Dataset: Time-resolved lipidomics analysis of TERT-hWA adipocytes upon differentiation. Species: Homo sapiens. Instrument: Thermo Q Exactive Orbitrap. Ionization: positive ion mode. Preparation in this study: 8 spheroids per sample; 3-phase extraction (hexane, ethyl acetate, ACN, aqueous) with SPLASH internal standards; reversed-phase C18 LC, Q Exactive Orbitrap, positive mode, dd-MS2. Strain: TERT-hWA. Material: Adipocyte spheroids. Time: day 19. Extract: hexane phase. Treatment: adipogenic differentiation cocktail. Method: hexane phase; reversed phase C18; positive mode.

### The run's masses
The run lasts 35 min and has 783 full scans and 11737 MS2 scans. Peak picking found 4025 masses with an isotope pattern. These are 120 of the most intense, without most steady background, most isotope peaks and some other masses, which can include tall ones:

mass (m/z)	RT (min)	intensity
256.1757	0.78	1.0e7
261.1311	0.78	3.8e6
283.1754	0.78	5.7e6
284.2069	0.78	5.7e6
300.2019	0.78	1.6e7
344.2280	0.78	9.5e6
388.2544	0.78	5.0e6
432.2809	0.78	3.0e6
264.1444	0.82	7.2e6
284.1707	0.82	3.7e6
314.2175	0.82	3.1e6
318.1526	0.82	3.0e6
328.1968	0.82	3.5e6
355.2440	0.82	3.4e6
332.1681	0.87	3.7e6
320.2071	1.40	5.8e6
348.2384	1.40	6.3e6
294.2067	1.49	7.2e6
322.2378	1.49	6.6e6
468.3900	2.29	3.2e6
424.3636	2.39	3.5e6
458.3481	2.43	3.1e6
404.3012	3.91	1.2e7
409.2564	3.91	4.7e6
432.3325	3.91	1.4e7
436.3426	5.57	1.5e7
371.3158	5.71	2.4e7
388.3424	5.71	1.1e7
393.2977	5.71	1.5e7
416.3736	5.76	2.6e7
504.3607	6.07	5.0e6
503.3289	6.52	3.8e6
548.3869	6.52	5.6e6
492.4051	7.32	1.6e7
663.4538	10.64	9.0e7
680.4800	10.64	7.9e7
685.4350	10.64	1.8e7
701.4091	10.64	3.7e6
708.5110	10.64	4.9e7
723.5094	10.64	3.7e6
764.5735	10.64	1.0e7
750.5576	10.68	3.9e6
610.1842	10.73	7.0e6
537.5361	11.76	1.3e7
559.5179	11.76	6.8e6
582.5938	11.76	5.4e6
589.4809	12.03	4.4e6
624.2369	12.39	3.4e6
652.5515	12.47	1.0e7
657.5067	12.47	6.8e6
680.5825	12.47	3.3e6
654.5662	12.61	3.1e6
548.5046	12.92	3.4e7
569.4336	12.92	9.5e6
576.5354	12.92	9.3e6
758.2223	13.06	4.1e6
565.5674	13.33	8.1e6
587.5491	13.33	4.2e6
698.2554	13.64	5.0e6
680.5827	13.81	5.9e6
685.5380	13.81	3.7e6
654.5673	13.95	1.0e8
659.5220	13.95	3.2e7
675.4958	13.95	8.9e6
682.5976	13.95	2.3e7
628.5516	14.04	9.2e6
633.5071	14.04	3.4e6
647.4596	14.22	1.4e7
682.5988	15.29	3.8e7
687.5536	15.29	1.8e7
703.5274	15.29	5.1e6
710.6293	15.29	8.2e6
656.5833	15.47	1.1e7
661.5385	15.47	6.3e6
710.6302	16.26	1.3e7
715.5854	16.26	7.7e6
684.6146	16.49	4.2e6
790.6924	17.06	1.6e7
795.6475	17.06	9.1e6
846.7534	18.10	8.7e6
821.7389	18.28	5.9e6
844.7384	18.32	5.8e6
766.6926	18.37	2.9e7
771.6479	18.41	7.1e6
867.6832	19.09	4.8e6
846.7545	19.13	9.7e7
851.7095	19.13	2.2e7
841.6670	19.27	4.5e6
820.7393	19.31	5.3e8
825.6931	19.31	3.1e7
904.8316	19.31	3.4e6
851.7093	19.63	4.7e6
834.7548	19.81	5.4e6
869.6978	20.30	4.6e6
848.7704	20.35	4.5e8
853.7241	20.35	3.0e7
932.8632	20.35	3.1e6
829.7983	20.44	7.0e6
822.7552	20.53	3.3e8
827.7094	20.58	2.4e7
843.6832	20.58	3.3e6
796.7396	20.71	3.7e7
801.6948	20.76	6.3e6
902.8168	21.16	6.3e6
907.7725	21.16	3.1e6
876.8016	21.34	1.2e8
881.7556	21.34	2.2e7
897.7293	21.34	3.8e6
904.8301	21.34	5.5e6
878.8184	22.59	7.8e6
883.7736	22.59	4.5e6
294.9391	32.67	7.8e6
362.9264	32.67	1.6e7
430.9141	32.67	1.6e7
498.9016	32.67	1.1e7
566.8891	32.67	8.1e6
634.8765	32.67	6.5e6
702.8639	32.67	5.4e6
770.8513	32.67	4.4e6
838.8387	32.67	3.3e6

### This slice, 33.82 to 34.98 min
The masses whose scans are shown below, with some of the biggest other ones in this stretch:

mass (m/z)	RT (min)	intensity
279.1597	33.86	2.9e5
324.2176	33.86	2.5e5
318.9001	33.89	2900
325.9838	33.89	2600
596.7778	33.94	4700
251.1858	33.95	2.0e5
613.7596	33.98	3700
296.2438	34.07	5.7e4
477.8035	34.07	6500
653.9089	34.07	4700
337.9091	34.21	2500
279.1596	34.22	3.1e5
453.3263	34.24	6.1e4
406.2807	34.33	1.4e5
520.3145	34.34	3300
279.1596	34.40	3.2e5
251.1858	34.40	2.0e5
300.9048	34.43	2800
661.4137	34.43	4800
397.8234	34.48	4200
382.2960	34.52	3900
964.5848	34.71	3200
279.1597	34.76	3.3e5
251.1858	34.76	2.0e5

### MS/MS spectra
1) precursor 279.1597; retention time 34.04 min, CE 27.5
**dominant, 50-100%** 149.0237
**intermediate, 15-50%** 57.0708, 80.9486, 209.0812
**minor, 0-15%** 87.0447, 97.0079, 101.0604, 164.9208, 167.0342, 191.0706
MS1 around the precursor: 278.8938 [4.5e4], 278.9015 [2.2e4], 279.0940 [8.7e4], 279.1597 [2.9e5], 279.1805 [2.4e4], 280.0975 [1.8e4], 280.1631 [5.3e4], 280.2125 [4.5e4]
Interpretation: C16H23O4+; most likely C16H22O4 as [M+H]+. No structure assigned. (p = 0.94). Likely class: Benzene and substituted derivatives.
Ranked candidates for C16H22O4 [M+H]+:
  2-O-pentan-2-yl 1-O-propyl benzene-1,2-dicarboxylate, CCCOC(=O)c1ccccc1C(=O)OC(C)CCC, p=0.05
  Dibutyl phthalate, CCCCOC(=O)c1ccccc1C(=O)OCCCC, p=0.04
  Diisobutyl phthalate, CC(C)COC(=O)c1ccccc1C(=O)OCC(C)C, p=0.03
  other, p=0.88
Fragment ions:
  209.0812 C11H13O4+
  191.0706 C11H11O3+
  167.0342 C8H7O4+
  149.0237 C8H5O3+
  101.0604 C5H9O2+
  87.0447 C4H7O2+
  57.0708 C4H9+

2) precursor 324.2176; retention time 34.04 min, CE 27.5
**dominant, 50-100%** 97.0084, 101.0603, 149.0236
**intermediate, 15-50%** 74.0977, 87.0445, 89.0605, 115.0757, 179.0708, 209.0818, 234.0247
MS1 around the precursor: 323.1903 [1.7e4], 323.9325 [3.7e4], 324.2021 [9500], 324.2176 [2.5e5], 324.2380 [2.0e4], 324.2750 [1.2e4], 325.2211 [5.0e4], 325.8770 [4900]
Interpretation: Composition C18H30NO4+; not identified further. (p = 0.99). Likely class: Benzene and substituted derivatives.
Fragment ions:
  209.0818 C11H13O4+
  179.0708 C10H11O3+
  149.0236 C8H5O3+
  115.0757 C6H11O2+
  101.0603 C5H9O2+
  87.0445 C4H7O2+

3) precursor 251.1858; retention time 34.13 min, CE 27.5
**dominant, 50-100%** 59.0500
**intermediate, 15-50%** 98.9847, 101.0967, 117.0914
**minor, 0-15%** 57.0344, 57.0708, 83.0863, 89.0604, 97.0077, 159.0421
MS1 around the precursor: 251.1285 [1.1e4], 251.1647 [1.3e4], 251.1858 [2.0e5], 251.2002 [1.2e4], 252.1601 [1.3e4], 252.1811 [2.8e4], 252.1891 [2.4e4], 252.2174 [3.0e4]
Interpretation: C12H27O5+; most likely C12H26O5 as [M+H]+. No structure assigned. (p = 0.97). Likely class: Organooxygen compounds.
Ranked candidates for C12H26O5 [M+H]+:
  Tetrapropylene glycol, CC(O)COC(C)COC(C)COC(C)CO, p=0.31
  1-[2-[2-(2-hydroxypropoxy)propoxy]propoxy]propan-2-ol, CC(O)COCC(C)OCC(C)OCC(C)O, p=0.06
  3-[3-[3-(3-hydroxypropoxy)propoxy]propoxy]propan-1-ol, OCCCOCCCOCCCOCCCO, p=0.05
  CC(O)COC(C)COCC(C)OCC(C)O, p=0.03
  other, p=0.55
Fragment ions:
  117.0914 C6H13O2+
  101.0967 C6H13O+
  89.0604 C4H9O2+
  83.0863 C6H11+
  59.0500 C3H7O+
  57.0344 C3H5O+

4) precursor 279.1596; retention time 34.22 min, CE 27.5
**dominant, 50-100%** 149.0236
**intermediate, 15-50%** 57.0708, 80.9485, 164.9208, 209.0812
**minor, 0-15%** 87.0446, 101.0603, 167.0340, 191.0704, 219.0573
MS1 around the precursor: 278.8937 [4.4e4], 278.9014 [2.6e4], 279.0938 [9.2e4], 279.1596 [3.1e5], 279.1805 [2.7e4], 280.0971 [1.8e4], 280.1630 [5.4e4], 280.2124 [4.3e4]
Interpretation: C16H23O4+; most likely C16H22O4 as [M+H]+. No structure assigned. (p = 0.93). Likely class: Benzene and substituted derivatives.
Ranked candidates for C16H22O4 [M+H]+:
  2-O-pentan-2-yl 1-O-propyl benzene-1,2-dicarboxylate, CCCOC(=O)c1ccccc1C(=O)OC(C)CCC, p=0.05
  Dibutyl phthalate, CCCCOC(=O)c1ccccc1C(=O)OCCCC, p=0.04
  Diisobutyl phthalate, CC(C)COC(=O)c1ccccc1C(=O)OCC(C)C, p=0.03
  other, p=0.88
Fragment ions:
  209.0812 C11H13O4+
  191.0704 C11H11O3+
  149.0236 C8H5O3+
  101.0603 C5H9O2+
  87.0446 C4H7O2+
  57.0708 C4H9+

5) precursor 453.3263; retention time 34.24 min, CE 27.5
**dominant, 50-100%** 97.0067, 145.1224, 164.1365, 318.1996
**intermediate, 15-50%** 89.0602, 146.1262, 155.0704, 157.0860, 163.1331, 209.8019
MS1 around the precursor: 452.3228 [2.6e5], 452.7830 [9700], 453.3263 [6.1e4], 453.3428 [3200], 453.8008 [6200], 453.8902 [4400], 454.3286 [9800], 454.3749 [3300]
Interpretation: Composition C22H46NO8+; not identified further. The selected precursor is its M+1 isotope peak.

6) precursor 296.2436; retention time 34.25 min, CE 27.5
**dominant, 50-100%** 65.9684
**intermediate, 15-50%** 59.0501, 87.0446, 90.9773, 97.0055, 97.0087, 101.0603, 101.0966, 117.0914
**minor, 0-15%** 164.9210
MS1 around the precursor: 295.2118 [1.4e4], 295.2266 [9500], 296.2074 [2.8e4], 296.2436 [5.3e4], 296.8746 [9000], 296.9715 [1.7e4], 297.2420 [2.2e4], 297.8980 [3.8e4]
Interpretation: Ion formula probably C14H34NO5+. This spectrum alone may not be enough to confirm it. (p = 0.82) The spectrum may be mixed.
Ranked candidates for C14H30O5 [M+NH4]+:
  1-[2-[2-[2-(2-ethoxyethoxy)ethoxy]ethoxy]ethoxy]butane, CCCCOCCOCCOCCOCCOCC, p=0.35
  other, p=0.65
Fragment ions:
  117.0914 C6H13O2+
  101.0966 C6H13O+
  101.0603 C5H9O2+
  87.0446 C4H7O2+
  59.0501 C3H7O+

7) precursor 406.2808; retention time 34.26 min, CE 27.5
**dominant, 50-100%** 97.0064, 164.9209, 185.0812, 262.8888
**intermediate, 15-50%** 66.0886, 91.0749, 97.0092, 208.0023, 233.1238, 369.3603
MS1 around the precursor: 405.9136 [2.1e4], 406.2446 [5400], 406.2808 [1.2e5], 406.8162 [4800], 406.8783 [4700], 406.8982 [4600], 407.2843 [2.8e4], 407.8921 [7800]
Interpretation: Ion formula probably C20H40NO7+. This spectrum alone may not be enough to confirm it. Much of the strong signal is not assigned to this ion.

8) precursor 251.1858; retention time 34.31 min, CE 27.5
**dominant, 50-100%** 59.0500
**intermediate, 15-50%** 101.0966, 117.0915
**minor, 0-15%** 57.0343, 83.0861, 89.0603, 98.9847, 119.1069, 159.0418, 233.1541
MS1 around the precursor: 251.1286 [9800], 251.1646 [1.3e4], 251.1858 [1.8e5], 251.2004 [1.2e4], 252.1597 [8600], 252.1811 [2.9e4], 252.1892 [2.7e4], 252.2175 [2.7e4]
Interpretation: C12H27O5+; most likely C12H26O5 as [M+H]+. No structure assigned. (p = 0.97). Likely class: Organooxygen compounds.
Ranked candidates for C12H26O5 [M+H]+:
  Tetrapropylene glycol, CC(O)COC(C)COC(C)COC(C)CO, p=0.31
  1-[2-[2-(2-hydroxypropoxy)propoxy]propoxy]propan-2-ol, CC(O)COCC(C)OCC(C)OCC(C)O, p=0.06
  3-[3-[3-(3-hydroxypropoxy)propoxy]propoxy]propan-1-ol, OCCCOCCCOCCCOCCCO, p=0.05
  CC(O)COC(C)COCC(C)OCC(C)O, p=0.03
  other, p=0.55
Fragment ions:
  117.0915 C6H13O2+
  101.0966 C6H13O+
  89.0603 C4H9O2+
  83.0861 C6H11+
  59.0500 C3H7O+
  57.0343 C3H5O+

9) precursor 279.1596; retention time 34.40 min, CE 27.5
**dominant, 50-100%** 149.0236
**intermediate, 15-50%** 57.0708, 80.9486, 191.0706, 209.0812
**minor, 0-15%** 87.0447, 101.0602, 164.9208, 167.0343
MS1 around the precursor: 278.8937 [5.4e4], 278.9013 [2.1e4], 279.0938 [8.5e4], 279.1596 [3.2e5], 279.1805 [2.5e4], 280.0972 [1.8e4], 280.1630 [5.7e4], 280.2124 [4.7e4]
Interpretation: C16H23O4+; most likely C16H22O4 as [M+H]+. No structure assigned. (p = 0.94). Likely class: Benzene and substituted derivatives.
Ranked candidates for C16H22O4 [M+H]+:
  2-O-pentan-2-yl 1-O-propyl benzene-1,2-dicarboxylate, CCCOC(=O)c1ccccc1C(=O)OC(C)CCC, p=0.05
  Dibutyl phthalate, CCCCOC(=O)c1ccccc1C(=O)OCCCC, p=0.04
  Diisobutyl phthalate, CC(C)COC(=O)c1ccccc1C(=O)OCC(C)C, p=0.03
  other, p=0.88
Fragment ions:
  209.0812 C11H13O4+
  191.0706 C11H11O3+
  167.0343 C8H7O4+
  149.0236 C8H5O3+
  101.0602 C5H9O2+
  87.0447 C4H7O2+
  57.0708 C4H9+

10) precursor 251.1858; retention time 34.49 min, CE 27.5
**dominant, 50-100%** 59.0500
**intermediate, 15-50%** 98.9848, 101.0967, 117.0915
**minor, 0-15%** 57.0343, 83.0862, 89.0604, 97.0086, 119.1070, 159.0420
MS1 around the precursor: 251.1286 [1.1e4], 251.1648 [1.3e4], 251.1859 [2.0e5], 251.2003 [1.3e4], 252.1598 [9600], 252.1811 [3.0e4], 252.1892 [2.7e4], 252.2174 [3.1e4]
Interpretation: C12H27O5+; most likely C12H26O5 as [M+H]+. No structure assigned. (p = 0.97). Likely class: Organooxygen compounds.
Ranked candidates for C12H26O5 [M+H]+:
  Tetrapropylene glycol, CC(O)COC(C)COC(C)COC(C)CO, p=0.31
  1-[2-[2-(2-hydroxypropoxy)propoxy]propoxy]propan-2-ol, CC(O)COCC(C)OCC(C)OCC(C)O, p=0.06
  3-[3-[3-(3-hydroxypropoxy)propoxy]propoxy]propan-1-ol, OCCCOCCCOCCCOCCCO, p=0.05
  CC(O)COC(C)COCC(C)OCC(C)O, p=0.03
  other, p=0.55
Fragment ions:
  119.1070 C6H15O2+
  117.0915 C6H13O2+
  101.0967 C6H13O+
  89.0604 C4H9O2+
  83.0862 C6H11+
  59.0500 C3H7O+
  57.0343 C3H5O+

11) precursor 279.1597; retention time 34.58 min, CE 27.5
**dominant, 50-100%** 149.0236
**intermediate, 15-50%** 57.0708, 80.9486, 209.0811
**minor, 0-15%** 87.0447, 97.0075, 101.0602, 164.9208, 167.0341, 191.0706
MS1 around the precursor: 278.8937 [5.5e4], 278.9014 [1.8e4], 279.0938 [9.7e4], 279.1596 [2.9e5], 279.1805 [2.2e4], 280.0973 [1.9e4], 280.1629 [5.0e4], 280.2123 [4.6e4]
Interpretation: C16H23O4+; most likely C16H22O4 as [M+H]+. No structure assigned. (p = 0.94). Likely class: Benzene and substituted derivatives.
Ranked candidates for C16H22O4 [M+H]+:
  2-O-pentan-2-yl 1-O-propyl benzene-1,2-dicarboxylate, CCCOC(=O)c1ccccc1C(=O)OC(C)CCC, p=0.05
  Dibutyl phthalate, CCCCOC(=O)c1ccccc1C(=O)OCCCC, p=0.04
  Diisobutyl phthalate, CC(C)COC(=O)c1ccccc1C(=O)OCC(C)C, p=0.03
  other, p=0.88
Fragment ions:
  209.0811 C11H13O4+
  191.0706 C11H11O3+
  167.0341 C8H7O4+
  149.0236 C8H5O3+
  101.0602 C5H9O2+
  57.0708 C4H9+

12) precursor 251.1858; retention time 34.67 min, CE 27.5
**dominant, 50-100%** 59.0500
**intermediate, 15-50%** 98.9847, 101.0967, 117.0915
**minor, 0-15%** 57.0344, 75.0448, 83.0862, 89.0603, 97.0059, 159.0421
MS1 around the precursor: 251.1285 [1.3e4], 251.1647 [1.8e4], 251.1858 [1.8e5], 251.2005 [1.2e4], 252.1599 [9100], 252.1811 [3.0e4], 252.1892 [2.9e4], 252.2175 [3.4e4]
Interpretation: C12H27O5+; most likely C12H26O5 as [M+H]+. No structure assigned. (p = 0.97). Likely class: Organooxygen compounds.
Ranked candidates for C12H26O5 [M+H]+:
  Tetrapropylene glycol, CC(O)COC(C)COC(C)COC(C)CO, p=0.31
  1-[2-[2-(2-hydroxypropoxy)propoxy]propoxy]propan-2-ol, CC(O)COCC(C)OCC(C)OCC(C)O, p=0.06
  3-[3-[3-(3-hydroxypropoxy)propoxy]propoxy]propan-1-ol, OCCCOCCCOCCCOCCCO, p=0.05
  CC(O)COC(C)COCC(C)OCC(C)O, p=0.03
  other, p=0.55
Fragment ions:
  117.0915 C6H13O2+
  101.0967 C6H13O+
  89.0603 C4H9O2+
  83.0862 C6H11+
  59.0500 C3H7O+
  57.0344 C3H5O+

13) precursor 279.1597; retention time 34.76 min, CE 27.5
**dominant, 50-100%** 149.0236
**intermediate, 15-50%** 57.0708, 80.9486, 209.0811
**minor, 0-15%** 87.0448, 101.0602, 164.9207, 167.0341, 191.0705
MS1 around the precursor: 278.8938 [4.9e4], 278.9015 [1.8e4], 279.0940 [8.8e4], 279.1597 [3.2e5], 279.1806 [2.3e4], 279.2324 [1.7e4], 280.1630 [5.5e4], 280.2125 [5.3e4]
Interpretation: C16H23O4+; most likely C16H22O4 as [M+H]+. No structure assigned. (p = 0.94). Likely class: Benzene and substituted derivatives.
Ranked candidates for C16H22O4 [M+H]+:
  2-O-pentan-2-yl 1-O-propyl benzene-1,2-dicarboxylate, CCCOC(=O)c1ccccc1C(=O)OC(C)CCC, p=0.05
  Dibutyl phthalate, CCCCOC(=O)c1ccccc1C(=O)OCCCC, p=0.04
  Diisobutyl phthalate, CC(C)COC(=O)c1ccccc1C(=O)OCC(C)C, p=0.03
  other, p=0.88
Fragment ions:
  209.0811 C11H13O4+
  191.0705 C11H11O3+
  167.0341 C8H7O4+
  149.0236 C8H5O3+
  101.0602 C5H9O2+
  87.0448 C4H7O2+
  57.0708 C4H9+

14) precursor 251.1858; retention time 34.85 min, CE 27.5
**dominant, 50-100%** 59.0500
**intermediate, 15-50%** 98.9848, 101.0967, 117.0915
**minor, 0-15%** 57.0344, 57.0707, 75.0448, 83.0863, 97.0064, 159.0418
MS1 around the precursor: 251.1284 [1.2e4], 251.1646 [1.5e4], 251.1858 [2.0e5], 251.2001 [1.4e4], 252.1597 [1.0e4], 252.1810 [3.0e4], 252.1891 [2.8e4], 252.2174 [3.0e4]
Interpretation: C12H27O5+; most likely C12H26O5 as [M+H]+. No structure assigned. (p = 0.97). Likely class: Organooxygen compounds.
Ranked candidates for C12H26O5 [M+H]+:
  Tetrapropylene glycol, CC(O)COC(C)COC(C)COC(C)CO, p=0.31
  1-[2-[2-(2-hydroxypropoxy)propoxy]propoxy]propan-2-ol, CC(O)COCC(C)OCC(C)OCC(C)O, p=0.06
  3-[3-[3-(3-hydroxypropoxy)propoxy]propoxy]propan-1-ol, OCCCOCCCOCCCOCCCO, p=0.05
  CC(O)COC(C)COCC(C)OCC(C)O, p=0.03
  other, p=0.55
Fragment ions:
  117.0915 C6H13O2+
  101.0967 C6H13O+
  83.0863 C6H11+
  75.0448 C3H7O2+
  59.0500 C3H7O+
  57.0707 C4H9+
  57.0344 C3H5O+

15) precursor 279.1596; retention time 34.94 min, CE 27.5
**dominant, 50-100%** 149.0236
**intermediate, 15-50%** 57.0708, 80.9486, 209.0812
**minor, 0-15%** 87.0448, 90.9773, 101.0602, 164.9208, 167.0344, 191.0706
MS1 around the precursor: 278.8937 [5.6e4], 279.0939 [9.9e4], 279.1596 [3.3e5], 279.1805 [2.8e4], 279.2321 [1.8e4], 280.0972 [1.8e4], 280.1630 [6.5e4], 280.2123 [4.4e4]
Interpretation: C16H23O4+; most likely C16H22O4 as [M+H]+. No structure assigned. (p = 0.94). Likely class: Benzene and substituted derivatives.
Ranked candidates for C16H22O4 [M+H]+:
  2-O-pentan-2-yl 1-O-propyl benzene-1,2-dicarboxylate, CCCOC(=O)c1ccccc1C(=O)OC(C)CCC, p=0.06
  Dibutyl phthalate, CCCCOC(=O)c1ccccc1C(=O)OCCCC, p=0.04
  Diisobutyl phthalate, CC(C)COC(=O)c1ccccc1C(=O)OCC(C)C, p=0.03
  other, p=0.87
Fragment ions:
  209.0812 C11H13O4+
  191.0706 C11H11O3+
  167.0344 C8H7O4+
  149.0236 C8H5O3+
  101.0602 C5H9O2+
  87.0448 C4H7O2+
  57.0708 C4H9+

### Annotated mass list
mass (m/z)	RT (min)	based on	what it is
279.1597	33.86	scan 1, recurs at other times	probably C16H22O4 [M+H]+ (perhaps background, or a peak's tail)
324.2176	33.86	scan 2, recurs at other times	C18H30NO4+ (perhaps background, or a peak's tail)
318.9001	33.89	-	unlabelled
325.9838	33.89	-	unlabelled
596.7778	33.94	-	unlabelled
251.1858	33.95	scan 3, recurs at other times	probably C12H26O5 [M+H]+ (perhaps background, or a peak's tail)
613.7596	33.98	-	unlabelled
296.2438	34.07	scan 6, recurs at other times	tentatively C14H34NO5+ (the spectrum may be mixed) (perhaps background, or a peak's tail)
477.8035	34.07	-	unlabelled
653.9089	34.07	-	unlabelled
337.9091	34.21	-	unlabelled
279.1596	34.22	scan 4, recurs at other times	probably C16H22O4 [M+H]+ (perhaps background, or a peak's tail)
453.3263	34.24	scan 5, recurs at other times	perhaps an isotope peak of C22H46NO8+ (perhaps background, or a peak's tail)
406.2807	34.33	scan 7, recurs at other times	tentatively C20H40NO7+ (the spectrum may be mixed) (perhaps background, or a peak's tail)
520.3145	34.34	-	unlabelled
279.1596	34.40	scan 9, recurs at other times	probably C16H22O4 [M+H]+ (perhaps background, or a peak's tail)
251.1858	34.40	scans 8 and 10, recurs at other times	probably C12H26O5 [M+H]+ (perhaps background, or a peak's tail)
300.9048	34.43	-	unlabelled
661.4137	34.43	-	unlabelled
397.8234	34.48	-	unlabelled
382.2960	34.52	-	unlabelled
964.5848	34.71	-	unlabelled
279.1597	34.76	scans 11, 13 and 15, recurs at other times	probably C16H22O4 [M+H]+ (perhaps background, or a peak's tail)
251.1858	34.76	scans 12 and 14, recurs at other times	probably C12H26O5 [M+H]+ (perhaps background, or a peak's tail)